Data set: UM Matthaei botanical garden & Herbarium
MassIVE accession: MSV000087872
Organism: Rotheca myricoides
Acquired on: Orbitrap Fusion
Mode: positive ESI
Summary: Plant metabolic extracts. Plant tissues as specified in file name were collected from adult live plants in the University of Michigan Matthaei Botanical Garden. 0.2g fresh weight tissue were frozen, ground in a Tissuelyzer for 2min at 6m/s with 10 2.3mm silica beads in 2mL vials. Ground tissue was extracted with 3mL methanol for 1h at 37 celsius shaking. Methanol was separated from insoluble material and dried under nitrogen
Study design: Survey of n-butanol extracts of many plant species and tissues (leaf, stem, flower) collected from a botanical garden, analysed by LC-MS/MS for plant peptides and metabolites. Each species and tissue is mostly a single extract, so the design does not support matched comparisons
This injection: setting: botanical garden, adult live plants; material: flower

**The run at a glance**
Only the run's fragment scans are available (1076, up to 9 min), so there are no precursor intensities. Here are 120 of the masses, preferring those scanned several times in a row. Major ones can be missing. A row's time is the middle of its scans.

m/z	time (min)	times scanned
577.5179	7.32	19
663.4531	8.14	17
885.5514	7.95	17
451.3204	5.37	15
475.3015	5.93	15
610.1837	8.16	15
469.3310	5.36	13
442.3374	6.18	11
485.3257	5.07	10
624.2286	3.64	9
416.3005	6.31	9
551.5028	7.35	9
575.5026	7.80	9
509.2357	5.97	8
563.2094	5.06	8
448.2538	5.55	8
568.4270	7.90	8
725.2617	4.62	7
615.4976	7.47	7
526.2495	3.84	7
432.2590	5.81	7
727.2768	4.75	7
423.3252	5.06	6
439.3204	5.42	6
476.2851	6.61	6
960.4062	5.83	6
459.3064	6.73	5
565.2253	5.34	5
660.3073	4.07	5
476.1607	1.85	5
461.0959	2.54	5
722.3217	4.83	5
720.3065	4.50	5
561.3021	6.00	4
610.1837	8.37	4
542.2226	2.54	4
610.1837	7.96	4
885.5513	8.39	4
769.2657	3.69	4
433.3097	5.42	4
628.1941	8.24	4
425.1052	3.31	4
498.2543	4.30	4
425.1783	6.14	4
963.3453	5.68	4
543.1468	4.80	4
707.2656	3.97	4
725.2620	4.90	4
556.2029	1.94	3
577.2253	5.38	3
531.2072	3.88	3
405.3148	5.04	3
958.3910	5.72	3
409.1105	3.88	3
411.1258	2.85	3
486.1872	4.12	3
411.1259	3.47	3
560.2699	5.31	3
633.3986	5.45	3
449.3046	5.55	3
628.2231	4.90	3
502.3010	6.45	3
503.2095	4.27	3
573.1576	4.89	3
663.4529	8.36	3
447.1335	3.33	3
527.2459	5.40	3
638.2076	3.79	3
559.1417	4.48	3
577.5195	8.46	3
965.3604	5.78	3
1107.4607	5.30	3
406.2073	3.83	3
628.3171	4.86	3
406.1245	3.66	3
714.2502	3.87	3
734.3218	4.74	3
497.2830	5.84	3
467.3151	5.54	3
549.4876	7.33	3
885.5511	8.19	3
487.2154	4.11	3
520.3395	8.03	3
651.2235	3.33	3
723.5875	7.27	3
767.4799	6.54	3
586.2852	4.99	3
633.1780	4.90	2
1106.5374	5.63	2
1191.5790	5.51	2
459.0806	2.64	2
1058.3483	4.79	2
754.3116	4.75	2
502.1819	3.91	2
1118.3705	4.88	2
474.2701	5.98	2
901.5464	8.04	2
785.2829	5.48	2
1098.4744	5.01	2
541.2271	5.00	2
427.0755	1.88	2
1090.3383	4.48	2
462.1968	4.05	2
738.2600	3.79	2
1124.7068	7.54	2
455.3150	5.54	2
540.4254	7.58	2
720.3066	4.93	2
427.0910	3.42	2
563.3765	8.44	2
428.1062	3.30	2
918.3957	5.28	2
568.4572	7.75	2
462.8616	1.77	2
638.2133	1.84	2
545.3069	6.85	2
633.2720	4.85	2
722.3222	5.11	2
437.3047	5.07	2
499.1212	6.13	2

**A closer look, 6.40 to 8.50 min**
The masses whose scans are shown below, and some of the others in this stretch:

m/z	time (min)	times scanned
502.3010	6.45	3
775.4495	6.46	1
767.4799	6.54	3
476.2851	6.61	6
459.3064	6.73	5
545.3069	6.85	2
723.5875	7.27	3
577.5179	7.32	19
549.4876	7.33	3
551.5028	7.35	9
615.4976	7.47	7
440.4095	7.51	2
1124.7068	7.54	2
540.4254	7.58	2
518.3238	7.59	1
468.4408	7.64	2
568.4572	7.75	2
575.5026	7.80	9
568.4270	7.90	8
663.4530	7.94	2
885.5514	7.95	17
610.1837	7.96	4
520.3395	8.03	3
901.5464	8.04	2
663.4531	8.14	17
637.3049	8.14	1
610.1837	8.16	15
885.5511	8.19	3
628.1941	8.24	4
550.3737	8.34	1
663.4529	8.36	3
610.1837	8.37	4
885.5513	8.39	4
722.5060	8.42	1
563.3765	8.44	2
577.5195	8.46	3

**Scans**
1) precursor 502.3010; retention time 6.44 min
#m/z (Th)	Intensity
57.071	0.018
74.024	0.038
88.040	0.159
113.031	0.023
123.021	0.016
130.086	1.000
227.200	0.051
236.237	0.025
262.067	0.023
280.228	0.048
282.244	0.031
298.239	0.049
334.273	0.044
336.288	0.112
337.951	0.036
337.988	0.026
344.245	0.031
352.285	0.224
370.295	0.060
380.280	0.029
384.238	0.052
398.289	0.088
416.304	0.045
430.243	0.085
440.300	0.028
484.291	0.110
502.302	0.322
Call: Level 4: C25H43NO9 | [M+H]+.
Annotated peaks: m/z 502.302 C25H44NO9+ (precursor); m/z 484.291 C25H42NO8+ (H2O lost); m/z 430.243 C21H36NO8+ (C4H8O lost); m/z 398.289 C22H40NO5+; m/z 384.238 C20H34NO6+; m/z 370.295 C21H40NO4+; m/z 352.285 C21H38NO3+; m/z 334.273 C21H36NO2+; m/z 298.239 C17H32NO3+; m/z 280.228 C17H30NO2+; m/z 227.200 C14H27O2+; m/z 130.086 C6H12NO2+; m/z 88.040 C3H6NO2+

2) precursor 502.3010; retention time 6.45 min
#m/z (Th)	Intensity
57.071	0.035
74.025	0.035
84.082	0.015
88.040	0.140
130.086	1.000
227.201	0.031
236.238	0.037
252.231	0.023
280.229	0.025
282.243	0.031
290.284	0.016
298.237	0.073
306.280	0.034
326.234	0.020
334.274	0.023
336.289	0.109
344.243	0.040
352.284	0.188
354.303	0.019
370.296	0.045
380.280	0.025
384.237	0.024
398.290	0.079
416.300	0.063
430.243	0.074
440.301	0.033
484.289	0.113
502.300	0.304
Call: Ion C25H44NO9+; neutral C25H43NO9, RDBE 5; structure open.
Annotated peaks: m/z 502.300 C25H44NO9+ (precursor); m/z 484.289 C25H42NO8+ (H2O lost); m/z 430.243 C21H36NO8+ (C4H8O lost); m/z 416.300 C22H42NO6+ (C3H2O3 lost); m/z 398.290 C22H40NO5+; m/z 370.296 C21H40NO4+; m/z 352.284 C21H38NO3+; m/z 344.243 C18H34NO5+; m/z 336.289 C21H38NO2+; m/z 298.237 C17H32NO3+; m/z 130.086 C6H12NO2+; m/z 88.040 C3H6NO2+

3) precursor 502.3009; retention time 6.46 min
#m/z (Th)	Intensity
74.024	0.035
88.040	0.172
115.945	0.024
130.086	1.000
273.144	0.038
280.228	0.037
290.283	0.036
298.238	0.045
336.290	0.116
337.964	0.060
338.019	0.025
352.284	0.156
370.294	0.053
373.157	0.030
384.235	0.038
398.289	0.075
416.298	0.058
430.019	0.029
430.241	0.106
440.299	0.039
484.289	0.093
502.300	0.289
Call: Best formula C25H43NO9 as [M+H]+; not identified further.
Annotated peaks: m/z 502.300 C25H44NO9+ (precursor); m/z 484.289 C25H42NO8+ (H2O lost); m/z 398.289 C22H40NO5+; m/z 370.294 C21H40NO4+; m/z 352.284 C21H38NO3+; m/z 336.290 C21H38NO2+; m/z 298.238 C17H32NO3+; m/z 130.086 C6H12NO2+; m/z 88.040 C3H6NO2+

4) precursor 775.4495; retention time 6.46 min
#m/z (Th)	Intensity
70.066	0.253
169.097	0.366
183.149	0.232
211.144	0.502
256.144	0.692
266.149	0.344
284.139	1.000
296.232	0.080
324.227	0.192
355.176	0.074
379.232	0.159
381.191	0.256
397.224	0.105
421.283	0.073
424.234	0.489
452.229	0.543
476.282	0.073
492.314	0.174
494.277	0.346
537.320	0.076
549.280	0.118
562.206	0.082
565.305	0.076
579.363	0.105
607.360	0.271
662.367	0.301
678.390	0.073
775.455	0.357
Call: Fragments with one fitting formula: 169.097 C8H13N2O2+.

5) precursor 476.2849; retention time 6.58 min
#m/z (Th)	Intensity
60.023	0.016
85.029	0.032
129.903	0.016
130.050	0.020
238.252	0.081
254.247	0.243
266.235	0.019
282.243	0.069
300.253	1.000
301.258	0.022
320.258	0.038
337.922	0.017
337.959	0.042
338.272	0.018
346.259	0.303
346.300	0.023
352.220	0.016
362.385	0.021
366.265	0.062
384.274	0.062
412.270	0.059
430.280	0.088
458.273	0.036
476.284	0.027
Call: Likely formula C23H41NO9 ([M+H]+, ion C23H42NO9+). Confidence 0.86. Likely class: Carboxylic acids and derivatives.
Annotated peaks: m/z 476.284 C23H42NO9+ (precursor); m/z 430.280 C22H40NO7+ (CH2O2 lost); m/z 412.270 C22H38NO6+ (CH2O2 + H2O lost); m/z 384.274 C21H38NO5+ (C2H4O4 lost); m/z 366.265 C21H36NO4+; m/z 346.259 C18H36NO5+; m/z 300.253 C17H34NO3+; m/z 282.243 C17H32NO2+; m/z 254.247 C16H32NO+; m/z 238.252 C16H32N+

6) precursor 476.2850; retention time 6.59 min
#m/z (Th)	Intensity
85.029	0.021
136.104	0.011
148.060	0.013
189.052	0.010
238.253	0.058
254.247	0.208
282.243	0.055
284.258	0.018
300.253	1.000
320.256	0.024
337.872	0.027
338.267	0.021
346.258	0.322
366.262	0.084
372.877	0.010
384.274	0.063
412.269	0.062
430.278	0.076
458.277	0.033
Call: Likely formula C23H41NO9 ([M+H]+, ion C23H42NO9+). Confidence 0.86. Likely class: Carboxylic acids and derivatives.
Annotated peaks: m/z 412.269 C22H38NO6+ (CH2O2 + H2O lost); m/z 384.274 C21H38NO5+ (C2H4O4 lost); m/z 346.258 C18H36NO5+; m/z 300.253 C17H34NO3+; m/z 282.243 C17H32NO2+; m/z 254.247 C16H32NO+; m/z 238.253 C16H32N+

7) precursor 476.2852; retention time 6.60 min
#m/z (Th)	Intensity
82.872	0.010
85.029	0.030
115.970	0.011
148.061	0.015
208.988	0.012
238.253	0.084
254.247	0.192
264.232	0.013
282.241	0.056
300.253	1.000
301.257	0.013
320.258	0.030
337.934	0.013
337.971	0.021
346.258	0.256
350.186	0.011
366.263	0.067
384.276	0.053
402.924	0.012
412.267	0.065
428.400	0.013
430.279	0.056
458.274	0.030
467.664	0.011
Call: Likely formula C23H41NO9 ([M+H]+, ion C23H42NO9+). Confidence 0.86. Likely class: Carboxylic acids and derivatives.
Annotated peaks: m/z 430.279 C22H40NO7+ (CH2O2 lost); m/z 366.263 C21H36NO4+; m/z 346.258 C18H36NO5+; m/z 300.253 C17H34NO3+; m/z 254.247 C16H32NO+; m/z 238.253 C16H32N+

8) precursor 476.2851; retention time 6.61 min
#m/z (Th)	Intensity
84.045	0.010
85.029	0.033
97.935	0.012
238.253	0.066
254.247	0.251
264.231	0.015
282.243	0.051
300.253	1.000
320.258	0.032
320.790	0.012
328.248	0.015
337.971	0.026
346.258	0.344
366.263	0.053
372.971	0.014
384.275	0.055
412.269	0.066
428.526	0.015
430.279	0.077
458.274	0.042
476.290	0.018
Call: Likely formula C23H41NO9 ([M+H]+, ion C23H42NO9+). Confidence 0.86. Likely class: Carboxylic acids and derivatives.
Annotated peaks: m/z 476.290 C23H42NO9+ (precursor); m/z 458.274 C23H40NO8+ (H2O lost); m/z 430.279 C22H40NO7+ (CH2O2 lost); m/z 412.269 C22H38NO6+ (CH2O2 + H2O lost); m/z 384.275 C21H38NO5+ (C2H4O4 lost); m/z 366.263 C21H36NO4+; m/z 346.258 C18H36NO5+; m/z 300.253 C17H34NO3+; m/z 282.243 C17H32NO2+; m/z 254.247 C16H32NO+; m/z 238.253 C16H32N+

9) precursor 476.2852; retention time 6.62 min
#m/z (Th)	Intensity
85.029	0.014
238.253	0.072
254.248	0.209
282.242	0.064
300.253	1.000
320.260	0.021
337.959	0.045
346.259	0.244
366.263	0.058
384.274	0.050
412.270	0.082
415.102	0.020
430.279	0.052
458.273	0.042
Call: Likely formula C23H41NO9 ([M+H]+, ion C23H42NO9+). Confidence 0.86. Likely class: Carboxylic acids and derivatives.
Annotated peaks: m/z 430.279 C22H40NO7+ (CH2O2 lost); m/z 412.270 C22H38NO6+ (CH2O2 + H2O lost); m/z 384.274 C21H38NO5+ (C2H4O4 lost); m/z 366.263 C21H36NO4+; m/z 346.259 C18H36NO5+; m/z 300.253 C17H34NO3+; m/z 282.242 C17H32NO2+; m/z 254.248 C16H32NO+; m/z 238.253 C16H32N+

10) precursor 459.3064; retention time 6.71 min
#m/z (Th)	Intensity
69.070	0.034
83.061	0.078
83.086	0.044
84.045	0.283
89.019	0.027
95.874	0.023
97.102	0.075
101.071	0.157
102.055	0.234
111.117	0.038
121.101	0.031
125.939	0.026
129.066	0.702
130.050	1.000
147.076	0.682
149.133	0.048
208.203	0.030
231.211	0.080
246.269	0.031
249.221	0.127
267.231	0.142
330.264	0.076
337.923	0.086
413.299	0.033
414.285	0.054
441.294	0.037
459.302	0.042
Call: Likely formula C23H42N2O7 ([M+H]+, ion C23H43N2O7+). Confidence 0.99. Likely class: Carboxylic acids and derivatives.
Annotated peaks: m/z 459.302 C23H43N2O7+ (precursor); m/z 414.285 C22H40NO6+ (CH3NO lost); m/z 330.264 C18H36NO4+; m/z 267.231 C17H31O2+; m/z 249.221 C17H29O+; m/z 231.211 C17H27+; m/z 149.133 C11H17+; m/z 147.076 C5H11N2O3+; m/z 130.050 C5H8NO3+; m/z 129.066 C5H9N2O2+; m/z 102.055 C4H8NO2+; m/z 101.071 C4H9N2O+; m/z 97.102 C7H13+; m/z 84.045 C4H6NO+; m/z 83.086 C6H11+; m/z 83.061 C4H7N2+

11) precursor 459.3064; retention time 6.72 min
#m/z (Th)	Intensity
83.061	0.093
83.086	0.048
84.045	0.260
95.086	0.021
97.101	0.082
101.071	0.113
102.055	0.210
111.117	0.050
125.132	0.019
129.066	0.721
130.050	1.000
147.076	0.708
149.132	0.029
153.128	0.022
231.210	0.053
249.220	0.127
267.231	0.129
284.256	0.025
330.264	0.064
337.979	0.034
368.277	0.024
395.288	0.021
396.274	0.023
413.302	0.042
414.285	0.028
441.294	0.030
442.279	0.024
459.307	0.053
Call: Likely formula C23H42N2O7 ([M+H]+, ion C23H43N2O7+). Confidence 0.99. Likely class: Carboxylic acids and derivatives.
Annotated peaks: m/z 459.307 C23H43N2O7+ (precursor); m/z 413.302 C22H41N2O5+ (CH2O2 lost); m/z 330.264 C18H36NO4+; m/z 267.231 C17H31O2+; m/z 231.210 C17H27+; m/z 147.076 C5H11N2O3+; m/z 130.050 C5H8NO3+; m/z 129.066 C5H9N2O2+; m/z 111.117 C8H15+; m/z 102.055 C4H8NO2+; m/z 101.071 C4H9N2O+; m/z 97.101 C7H13+; m/z 84.045 C4H6NO+; m/z 83.086 C6H11+; m/z 83.061 C4H7N2+

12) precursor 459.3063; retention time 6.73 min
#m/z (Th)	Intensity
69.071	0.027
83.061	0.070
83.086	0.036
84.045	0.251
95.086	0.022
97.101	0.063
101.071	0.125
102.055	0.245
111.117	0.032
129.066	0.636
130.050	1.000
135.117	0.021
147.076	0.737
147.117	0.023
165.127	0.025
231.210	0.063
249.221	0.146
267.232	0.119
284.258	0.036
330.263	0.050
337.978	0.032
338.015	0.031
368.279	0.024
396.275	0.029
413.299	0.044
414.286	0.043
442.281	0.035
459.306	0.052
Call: Likely formula C23H42N2O7 ([M+H]+, ion C23H43N2O7+). Confidence 0.99. Likely class: Carboxylic acids and derivatives.
Annotated peaks: m/z 459.306 C23H43N2O7+ (precursor); m/z 414.286 C22H40NO6+ (CH3NO lost); m/z 330.263 C18H36NO4+; m/z 267.232 C17H31O2+; m/z 249.221 C17H29O+; m/z 231.210 C17H27+; m/z 147.076 C5H11N2O3+; m/z 130.050 C5H8NO3+; m/z 129.066 C5H9N2O2+; m/z 102.055 C4H8NO2+; m/z 101.071 C4H9N2O+; m/z 97.101 C7H13+; m/z 84.045 C4H6NO+; m/z 83.061 C4H7N2+

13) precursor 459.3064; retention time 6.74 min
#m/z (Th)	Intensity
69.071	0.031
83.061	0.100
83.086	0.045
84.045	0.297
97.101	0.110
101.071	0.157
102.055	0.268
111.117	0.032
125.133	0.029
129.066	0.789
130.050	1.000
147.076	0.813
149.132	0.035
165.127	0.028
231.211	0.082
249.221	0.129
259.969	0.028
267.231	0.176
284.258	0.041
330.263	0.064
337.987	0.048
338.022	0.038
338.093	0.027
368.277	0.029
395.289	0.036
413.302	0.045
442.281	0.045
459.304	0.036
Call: Likely formula C23H42N2O7 ([M+H]+, ion C23H43N2O7+). Confidence 0.99. Likely class: Carboxylic acids and derivatives.
Annotated peaks: m/z 459.304 C23H43N2O7+ (precursor); m/z 442.281 C23H40NO7+ (NH3 lost); m/z 413.302 C22H41N2O5+ (CH2O2 lost); m/z 330.263 C18H36NO4+; m/z 284.258 C17H34NO2+; m/z 267.231 C17H31O2+; m/z 249.221 C17H29O+; m/z 231.211 C17H27+; m/z 147.076 C5H11N2O3+; m/z 130.050 C5H8NO3+; m/z 129.066 C5H9N2O2+; m/z 102.055 C4H8NO2+; m/z 101.071 C4H9N2O+; m/z 97.101 C7H13+; m/z 84.045 C4H6NO+; m/z 83.086 C6H11+; m/z 83.061 C4H7N2+

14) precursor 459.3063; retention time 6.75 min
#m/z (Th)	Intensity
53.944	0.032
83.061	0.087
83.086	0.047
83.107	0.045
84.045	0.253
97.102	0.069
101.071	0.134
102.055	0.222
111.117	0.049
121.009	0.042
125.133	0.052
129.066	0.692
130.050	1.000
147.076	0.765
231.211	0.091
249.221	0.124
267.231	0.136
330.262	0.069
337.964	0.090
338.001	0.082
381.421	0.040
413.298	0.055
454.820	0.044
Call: Likely formula C23H42N2O7 ([M+H]+, ion C23H43N2O7+). Confidence 0.99. Likely class: Carboxylic acids and derivatives.
Annotated peaks: m/z 249.221 C17H29O+; m/z 231.211 C17H27+; m/z 147.076 C5H11N2O3+; m/z 130.050 C5H8NO3+; m/z 129.066 C5H9N2O2+; m/z 125.133 C9H17+; m/z 111.117 C8H15+; m/z 102.055 C4H8NO2+; m/z 101.071 C4H9N2O+; m/z 97.102 C7H13+; m/z 84.045 C4H6NO+; m/z 83.086 C6H11+; m/z 83.061 C4H7N2+

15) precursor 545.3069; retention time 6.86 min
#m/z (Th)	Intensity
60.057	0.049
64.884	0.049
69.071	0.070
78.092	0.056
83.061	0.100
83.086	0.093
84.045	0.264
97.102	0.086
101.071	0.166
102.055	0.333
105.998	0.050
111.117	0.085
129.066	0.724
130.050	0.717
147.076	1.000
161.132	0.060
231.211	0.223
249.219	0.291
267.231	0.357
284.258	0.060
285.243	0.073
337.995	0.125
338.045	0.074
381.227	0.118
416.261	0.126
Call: Likely formula C26H44N2O10 ([M+H]+, ion C26H45N2O10+). Confidence 0.87. Likely class: Carboxylic acids and derivatives.
Annotated peaks: m/z 381.227 C21H33O6+; m/z 285.243 C17H33O3+; m/z 284.258 C17H34NO2+; m/z 267.231 C17H31O2+; m/z 231.211 C17H27+; m/z 161.132 C12H17+; m/z 147.076 C5H11N2O3+; m/z 130.050 C5H8NO3+; m/z 129.066 C5H9N2O2+; m/z 111.117 C8H15+; m/z 102.055 C4H8NO2+; m/z 101.071 C4H9N2O+; m/z 97.102 C7H13+; m/z 84.045 C4H6NO+; m/z 83.086 C6H11+; m/z 83.061 C4H7N2+; m/z 69.071 C5H9+

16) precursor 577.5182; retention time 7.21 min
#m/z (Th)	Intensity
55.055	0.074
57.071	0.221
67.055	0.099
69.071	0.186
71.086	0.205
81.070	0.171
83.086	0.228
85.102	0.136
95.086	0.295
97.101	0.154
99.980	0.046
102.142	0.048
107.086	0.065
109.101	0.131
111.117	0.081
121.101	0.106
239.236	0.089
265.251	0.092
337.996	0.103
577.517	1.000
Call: Ion formula probably C37H69O4+.
Annotated peaks: m/z 577.517 C37H69O4+ (precursor); m/z 239.236 C16H31O+; m/z 121.101 C9H13+; m/z 111.117 C8H15+; m/z 109.101 C8H13+; m/z 107.086 C8H11+; m/z 97.101 C7H13+; m/z 95.086 C7H11+; m/z 85.102 C6H13+; m/z 83.086 C6H11+; m/z 81.070 C6H9+; m/z 71.086 C5H11+; m/z 69.071 C5H9+; m/z 67.055 C5H7+; m/z 57.071 C4H9+; m/z 55.055 C4H7+

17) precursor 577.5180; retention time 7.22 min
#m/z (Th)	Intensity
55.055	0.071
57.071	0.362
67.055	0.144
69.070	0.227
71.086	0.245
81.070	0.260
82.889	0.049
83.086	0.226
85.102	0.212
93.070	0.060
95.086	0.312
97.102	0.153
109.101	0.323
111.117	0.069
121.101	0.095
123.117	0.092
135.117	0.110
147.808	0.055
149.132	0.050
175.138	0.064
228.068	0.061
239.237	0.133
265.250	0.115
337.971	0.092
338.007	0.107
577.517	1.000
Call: Ion formula probably C37H69O4+.
Annotated peaks: m/z 577.517 C37H69O4+ (precursor); m/z 239.237 C16H31O+; m/z 149.132 C11H17+; m/z 135.117 C10H15+; m/z 123.117 C9H15+; m/z 121.101 C9H13+; m/z 111.117 C8H15+; m/z 109.101 C8H13+; m/z 97.102 C7H13+; m/z 95.086 C7H11+; m/z 93.070 C7H9+; m/z 85.102 C6H13+; m/z 83.086 C6H11+; m/z 81.070 C6H9+; m/z 71.086 C5H11+; m/z 69.070 C5H9+; m/z 67.055 C5H7+; m/z 57.071 C4H9+; m/z 55.055 C4H7+

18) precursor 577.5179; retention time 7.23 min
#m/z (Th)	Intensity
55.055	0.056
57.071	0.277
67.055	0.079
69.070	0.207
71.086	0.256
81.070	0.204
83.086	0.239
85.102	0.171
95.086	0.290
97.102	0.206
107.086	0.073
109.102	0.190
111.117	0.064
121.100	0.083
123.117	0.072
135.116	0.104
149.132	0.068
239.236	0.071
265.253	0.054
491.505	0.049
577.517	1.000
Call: Ion formula probably C37H69O4+.
Annotated peaks: m/z 577.517 C37H69O4+ (precursor); m/z 265.253 C18H33O+; m/z 149.132 C11H17+; m/z 135.116 C10H15+; m/z 123.117 C9H15+; m/z 121.100 C9H13+; m/z 111.117 C8H15+; m/z 109.102 C8H13+; m/z 107.086 C8H11+; m/z 97.102 C7H13+; m/z 95.086 C7H11+; m/z 85.102 C6H13+; m/z 83.086 C6H11+; m/z 81.070 C6H9+; m/z 71.086 C5H11+; m/z 69.070 C5H9+; m/z 67.055 C5H7+; m/z 57.071 C4H9+; m/z 55.055 C4H7+

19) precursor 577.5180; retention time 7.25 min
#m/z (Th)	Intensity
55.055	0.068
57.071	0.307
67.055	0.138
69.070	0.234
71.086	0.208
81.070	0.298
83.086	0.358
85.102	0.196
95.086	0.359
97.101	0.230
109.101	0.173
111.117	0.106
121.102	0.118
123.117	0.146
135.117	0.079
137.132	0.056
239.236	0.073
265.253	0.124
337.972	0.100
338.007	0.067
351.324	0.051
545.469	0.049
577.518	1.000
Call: Ion formula probably C37H69O4+.
Annotated peaks: m/z 577.518 C37H69O4+ (precursor); m/z 265.253 C18H33O+; m/z 239.236 C16H31O+; m/z 137.132 C10H17+; m/z 135.117 C10H15+; m/z 123.117 C9H15+; m/z 121.102 C9H13+; m/z 111.117 C8H15+; m/z 109.101 C8H13+; m/z 97.101 C7H13+; m/z 95.086 C7H11+; m/z 85.102 C6H13+; m/z 83.086 C6H11+; m/z 81.070 C6H9+; m/z 71.086 C5H11+; m/z 69.070 C5H9+; m/z 67.055 C5H7+; m/z 57.071 C4H9+; m/z 55.055 C4H7+

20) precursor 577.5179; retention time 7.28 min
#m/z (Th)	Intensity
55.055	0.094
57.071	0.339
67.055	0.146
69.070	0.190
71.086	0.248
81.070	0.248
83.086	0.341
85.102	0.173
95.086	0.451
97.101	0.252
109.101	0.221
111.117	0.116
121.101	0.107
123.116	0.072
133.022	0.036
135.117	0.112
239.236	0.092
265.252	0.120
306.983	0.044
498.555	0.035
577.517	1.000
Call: Ion formula probably C37H69O4+.
Annotated peaks: m/z 577.517 C37H69O4+ (precursor); m/z 265.252 C18H33O+; m/z 239.236 C16H31O+; m/z 135.117 C10H15+; m/z 123.116 C9H15+; m/z 121.101 C9H13+; m/z 111.117 C8H15+; m/z 109.101 C8H13+; m/z 97.101 C7H13+; m/z 95.086 C7H11+; m/z 85.102 C6H13+; m/z 83.086 C6H11+; m/z 81.070 C6H9+; m/z 71.086 C5H11+; m/z 69.070 C5H9+; m/z 67.055 C5H7+; m/z 57.071 C4H9+; m/z 55.055 C4H7+

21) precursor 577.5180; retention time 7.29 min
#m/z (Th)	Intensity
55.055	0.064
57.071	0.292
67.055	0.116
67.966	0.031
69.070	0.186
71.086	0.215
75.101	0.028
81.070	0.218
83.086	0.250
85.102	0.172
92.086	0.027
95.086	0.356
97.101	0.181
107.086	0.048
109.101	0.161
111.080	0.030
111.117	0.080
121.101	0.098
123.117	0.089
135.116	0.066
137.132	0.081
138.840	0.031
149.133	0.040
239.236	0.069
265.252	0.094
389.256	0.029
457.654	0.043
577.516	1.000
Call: Ion formula probably C37H69O4+.
Annotated peaks: m/z 577.516 C37H69O4+ (precursor); m/z 265.252 C18H33O+; m/z 239.236 C16H31O+; m/z 149.133 C11H17+; m/z 137.132 C10H17+; m/z 135.116 C10H15+; m/z 123.117 C9H15+; m/z 121.101 C9H13+; m/z 111.117 C8H15+; m/z 111.080 C7H11O+; m/z 109.101 C8H13+; m/z 107.086 C8H11+; m/z 97.101 C7H13+; m/z 95.086 C7H11+; m/z 85.102 C6H13+; m/z 83.086 C6H11+; m/z 81.070 C6H9+; m/z 71.086 C5H11+; m/z 69.070 C5H9+; m/z 67.055 C5H7+; m/z 57.071 C4H9+; m/z 55.055 C4H7+

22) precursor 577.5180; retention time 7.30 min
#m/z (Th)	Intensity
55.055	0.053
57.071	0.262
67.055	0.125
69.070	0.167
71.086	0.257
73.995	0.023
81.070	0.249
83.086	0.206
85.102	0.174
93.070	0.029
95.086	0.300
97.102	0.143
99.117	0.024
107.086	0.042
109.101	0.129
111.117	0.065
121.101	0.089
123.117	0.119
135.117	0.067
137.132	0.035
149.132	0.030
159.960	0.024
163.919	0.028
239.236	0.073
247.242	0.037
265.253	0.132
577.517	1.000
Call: Ion formula probably C37H69O4+.
Annotated peaks: m/z 577.517 C37H69O4+ (precursor); m/z 265.253 C18H33O+; m/z 247.242 C18H31+; m/z 239.236 C16H31O+; m/z 149.132 C11H17+; m/z 137.132 C10H17+; m/z 135.117 C10H15+; m/z 123.117 C9H15+; m/z 121.101 C9H13+; m/z 111.117 C8H15+; m/z 109.101 C8H13+; m/z 107.086 C8H11+; m/z 99.117 C7H15+; m/z 97.102 C7H13+; m/z 95.086 C7H11+; m/z 93.070 C7H9+; m/z 85.102 C6H13+; m/z 83.086 C6H11+; m/z 81.070 C6H9+; m/z 71.086 C5H11+; m/z 69.070 C5H9+; m/z 67.055 C5H7+; m/z 57.071 C4H9+; m/z 55.055 C4H7+

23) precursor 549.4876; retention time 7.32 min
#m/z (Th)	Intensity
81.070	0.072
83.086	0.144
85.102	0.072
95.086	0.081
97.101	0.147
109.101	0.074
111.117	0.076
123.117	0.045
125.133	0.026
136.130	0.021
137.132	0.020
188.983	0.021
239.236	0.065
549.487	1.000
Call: Ion formula C35H65O4+; adduct and structure open. Confidence 0.99.
Annotated peaks: m/z 549.487 C35H65O4+ (precursor); m/z 239.236 C16H31O+; m/z 137.132 C10H17+; m/z 125.133 C9H17+; m/z 123.117 C9H15+; m/z 111.117 C8H15+; m/z 109.101 C8H13+; m/z 97.101 C7H13+; m/z 95.086 C7H11+; m/z 85.102 C6H13+; m/z 83.086 C6H11+; m/z 81.070 C6H9+

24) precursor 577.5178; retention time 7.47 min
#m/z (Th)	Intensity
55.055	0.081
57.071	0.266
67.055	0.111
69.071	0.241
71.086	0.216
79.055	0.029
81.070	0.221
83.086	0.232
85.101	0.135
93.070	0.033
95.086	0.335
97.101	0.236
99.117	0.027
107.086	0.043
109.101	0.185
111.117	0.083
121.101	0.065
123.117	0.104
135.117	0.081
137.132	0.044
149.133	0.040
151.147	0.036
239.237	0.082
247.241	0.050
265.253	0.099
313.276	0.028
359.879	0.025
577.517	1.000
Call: Likely formula C37H70O5 ([M+H-H2O]+, ion C37H69O4+). Confidence 0.97. Likely class: Glycerolipids.
Annotated peaks: m/z 577.517 C37H69O4+ (precursor); m/z 265.253 C18H33O+; m/z 247.241 C18H31+; m/z 239.237 C16H31O+; m/z 151.147 C11H19+; m/z 149.133 C11H17+; m/z 137.132 C10H17+; m/z 135.117 C10H15+; m/z 123.117 C9H15+; m/z 121.101 C9H13+; m/z 111.117 C8H15+; m/z 109.101 C8H13+; m/z 107.086 C8H11+; m/z 99.117 C7H15+; m/z 97.101 C7H13+; m/z 95.086 C7H11+; m/z 93.070 C7H9+; m/z 85.101 C6H13+; m/z 83.086 C6H11+; m/z 81.070 C6H9+; m/z 79.055 C6H7+; m/z 71.086 C5H11+; m/z 69.071 C5H9+; m/z 67.055 C5H7+; m/z 57.071 C4H9+; m/z 55.055 C4H7+

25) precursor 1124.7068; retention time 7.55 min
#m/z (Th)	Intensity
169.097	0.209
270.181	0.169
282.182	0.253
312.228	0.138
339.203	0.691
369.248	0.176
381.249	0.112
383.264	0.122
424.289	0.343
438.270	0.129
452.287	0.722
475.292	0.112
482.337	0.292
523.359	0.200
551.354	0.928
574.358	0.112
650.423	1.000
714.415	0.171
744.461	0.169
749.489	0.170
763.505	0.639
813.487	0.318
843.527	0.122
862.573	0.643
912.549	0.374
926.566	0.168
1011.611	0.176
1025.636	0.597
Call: Tentatively the lipid PC 18:0;O (C26H52NO9P, [2M+NH4]+). This ion alone may not settle the call. Confidence 0.69.
Annotated peaks: m/z 1025.636 C51H97NO15P2+•; m/z 1011.611 C47H97O18P2+; m/z 843.527 C40H81N2O12P2+; m/z 714.415 C28H65N3O15P+; m/z 381.249 C18H37O8+; m/z 312.228 C16H30N3O3+; m/z 282.182 C14H24N3O3+; m/z 270.181 C13H24N3O3+; m/z 169.097 C8H13N2O2+

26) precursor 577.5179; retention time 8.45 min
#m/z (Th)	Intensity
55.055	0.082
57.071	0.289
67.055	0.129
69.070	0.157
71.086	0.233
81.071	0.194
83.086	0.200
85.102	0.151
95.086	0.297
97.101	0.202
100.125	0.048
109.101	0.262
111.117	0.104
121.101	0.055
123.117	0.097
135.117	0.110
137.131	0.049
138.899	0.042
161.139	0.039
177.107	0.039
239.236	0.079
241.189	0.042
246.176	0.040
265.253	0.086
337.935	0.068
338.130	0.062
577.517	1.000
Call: Ion formula probably C37H69O4+.
Annotated peaks: m/z 577.517 C37H69O4+ (precursor); m/z 265.253 C18H33O+; m/z 239.236 C16H31O+; m/z 135.117 C10H15+; m/z 123.117 C9H15+; m/z 121.101 C9H13+; m/z 111.117 C8H15+; m/z 109.101 C8H13+; m/z 97.101 C7H13+; m/z 95.086 C7H11+; m/z 85.102 C6H13+; m/z 83.086 C6H11+; m/z 81.071 C6H9+; m/z 71.086 C5H11+; m/z 69.070 C5H9+; m/z 67.055 C5H7+; m/z 57.071 C4H9+; m/z 55.055 C4H7+

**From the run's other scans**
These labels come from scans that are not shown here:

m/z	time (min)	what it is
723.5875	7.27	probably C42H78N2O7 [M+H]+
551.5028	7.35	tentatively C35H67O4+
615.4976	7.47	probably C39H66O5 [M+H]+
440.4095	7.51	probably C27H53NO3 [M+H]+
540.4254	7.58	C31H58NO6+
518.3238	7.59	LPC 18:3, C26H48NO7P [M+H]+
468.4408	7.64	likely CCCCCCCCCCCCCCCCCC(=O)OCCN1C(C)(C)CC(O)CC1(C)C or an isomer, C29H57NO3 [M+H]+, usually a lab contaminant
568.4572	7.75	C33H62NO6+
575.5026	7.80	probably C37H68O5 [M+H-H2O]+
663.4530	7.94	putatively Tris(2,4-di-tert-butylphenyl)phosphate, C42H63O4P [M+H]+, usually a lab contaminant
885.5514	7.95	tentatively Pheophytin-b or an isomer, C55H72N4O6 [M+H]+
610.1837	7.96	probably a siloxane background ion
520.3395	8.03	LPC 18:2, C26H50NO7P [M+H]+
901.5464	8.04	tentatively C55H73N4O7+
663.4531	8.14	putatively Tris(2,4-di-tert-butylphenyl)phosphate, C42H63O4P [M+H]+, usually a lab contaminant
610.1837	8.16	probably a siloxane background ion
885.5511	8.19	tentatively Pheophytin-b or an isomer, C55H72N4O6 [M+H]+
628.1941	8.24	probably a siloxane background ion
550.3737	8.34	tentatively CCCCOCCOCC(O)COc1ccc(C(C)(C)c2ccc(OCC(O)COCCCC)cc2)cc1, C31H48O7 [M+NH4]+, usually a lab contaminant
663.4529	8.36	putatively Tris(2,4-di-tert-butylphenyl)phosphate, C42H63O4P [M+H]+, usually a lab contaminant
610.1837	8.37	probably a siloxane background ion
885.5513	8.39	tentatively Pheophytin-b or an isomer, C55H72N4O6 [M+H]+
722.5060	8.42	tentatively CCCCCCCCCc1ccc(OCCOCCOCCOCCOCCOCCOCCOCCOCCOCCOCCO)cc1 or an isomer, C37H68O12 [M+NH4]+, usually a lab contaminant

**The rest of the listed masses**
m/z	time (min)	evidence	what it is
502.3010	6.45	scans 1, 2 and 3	probably C25H43NO9 [M+H]+
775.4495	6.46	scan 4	unlabelled
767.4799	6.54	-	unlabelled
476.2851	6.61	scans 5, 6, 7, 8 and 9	probably C23H41NO9 [M+H]+
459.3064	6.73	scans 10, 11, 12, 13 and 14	probably C23H42N2O7 [M+H]+
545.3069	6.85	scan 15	probably C26H44N2O10 [M+H]+
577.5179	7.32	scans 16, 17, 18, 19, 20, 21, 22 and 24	probably C37H70O5 [M+H-H2O]+
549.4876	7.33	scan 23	C35H65O4+
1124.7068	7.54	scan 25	tentatively PC 18:0;O, C26H52NO9P [2M+NH4]+
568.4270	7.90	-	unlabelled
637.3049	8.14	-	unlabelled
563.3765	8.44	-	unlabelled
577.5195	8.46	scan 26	tentatively C37H69O4+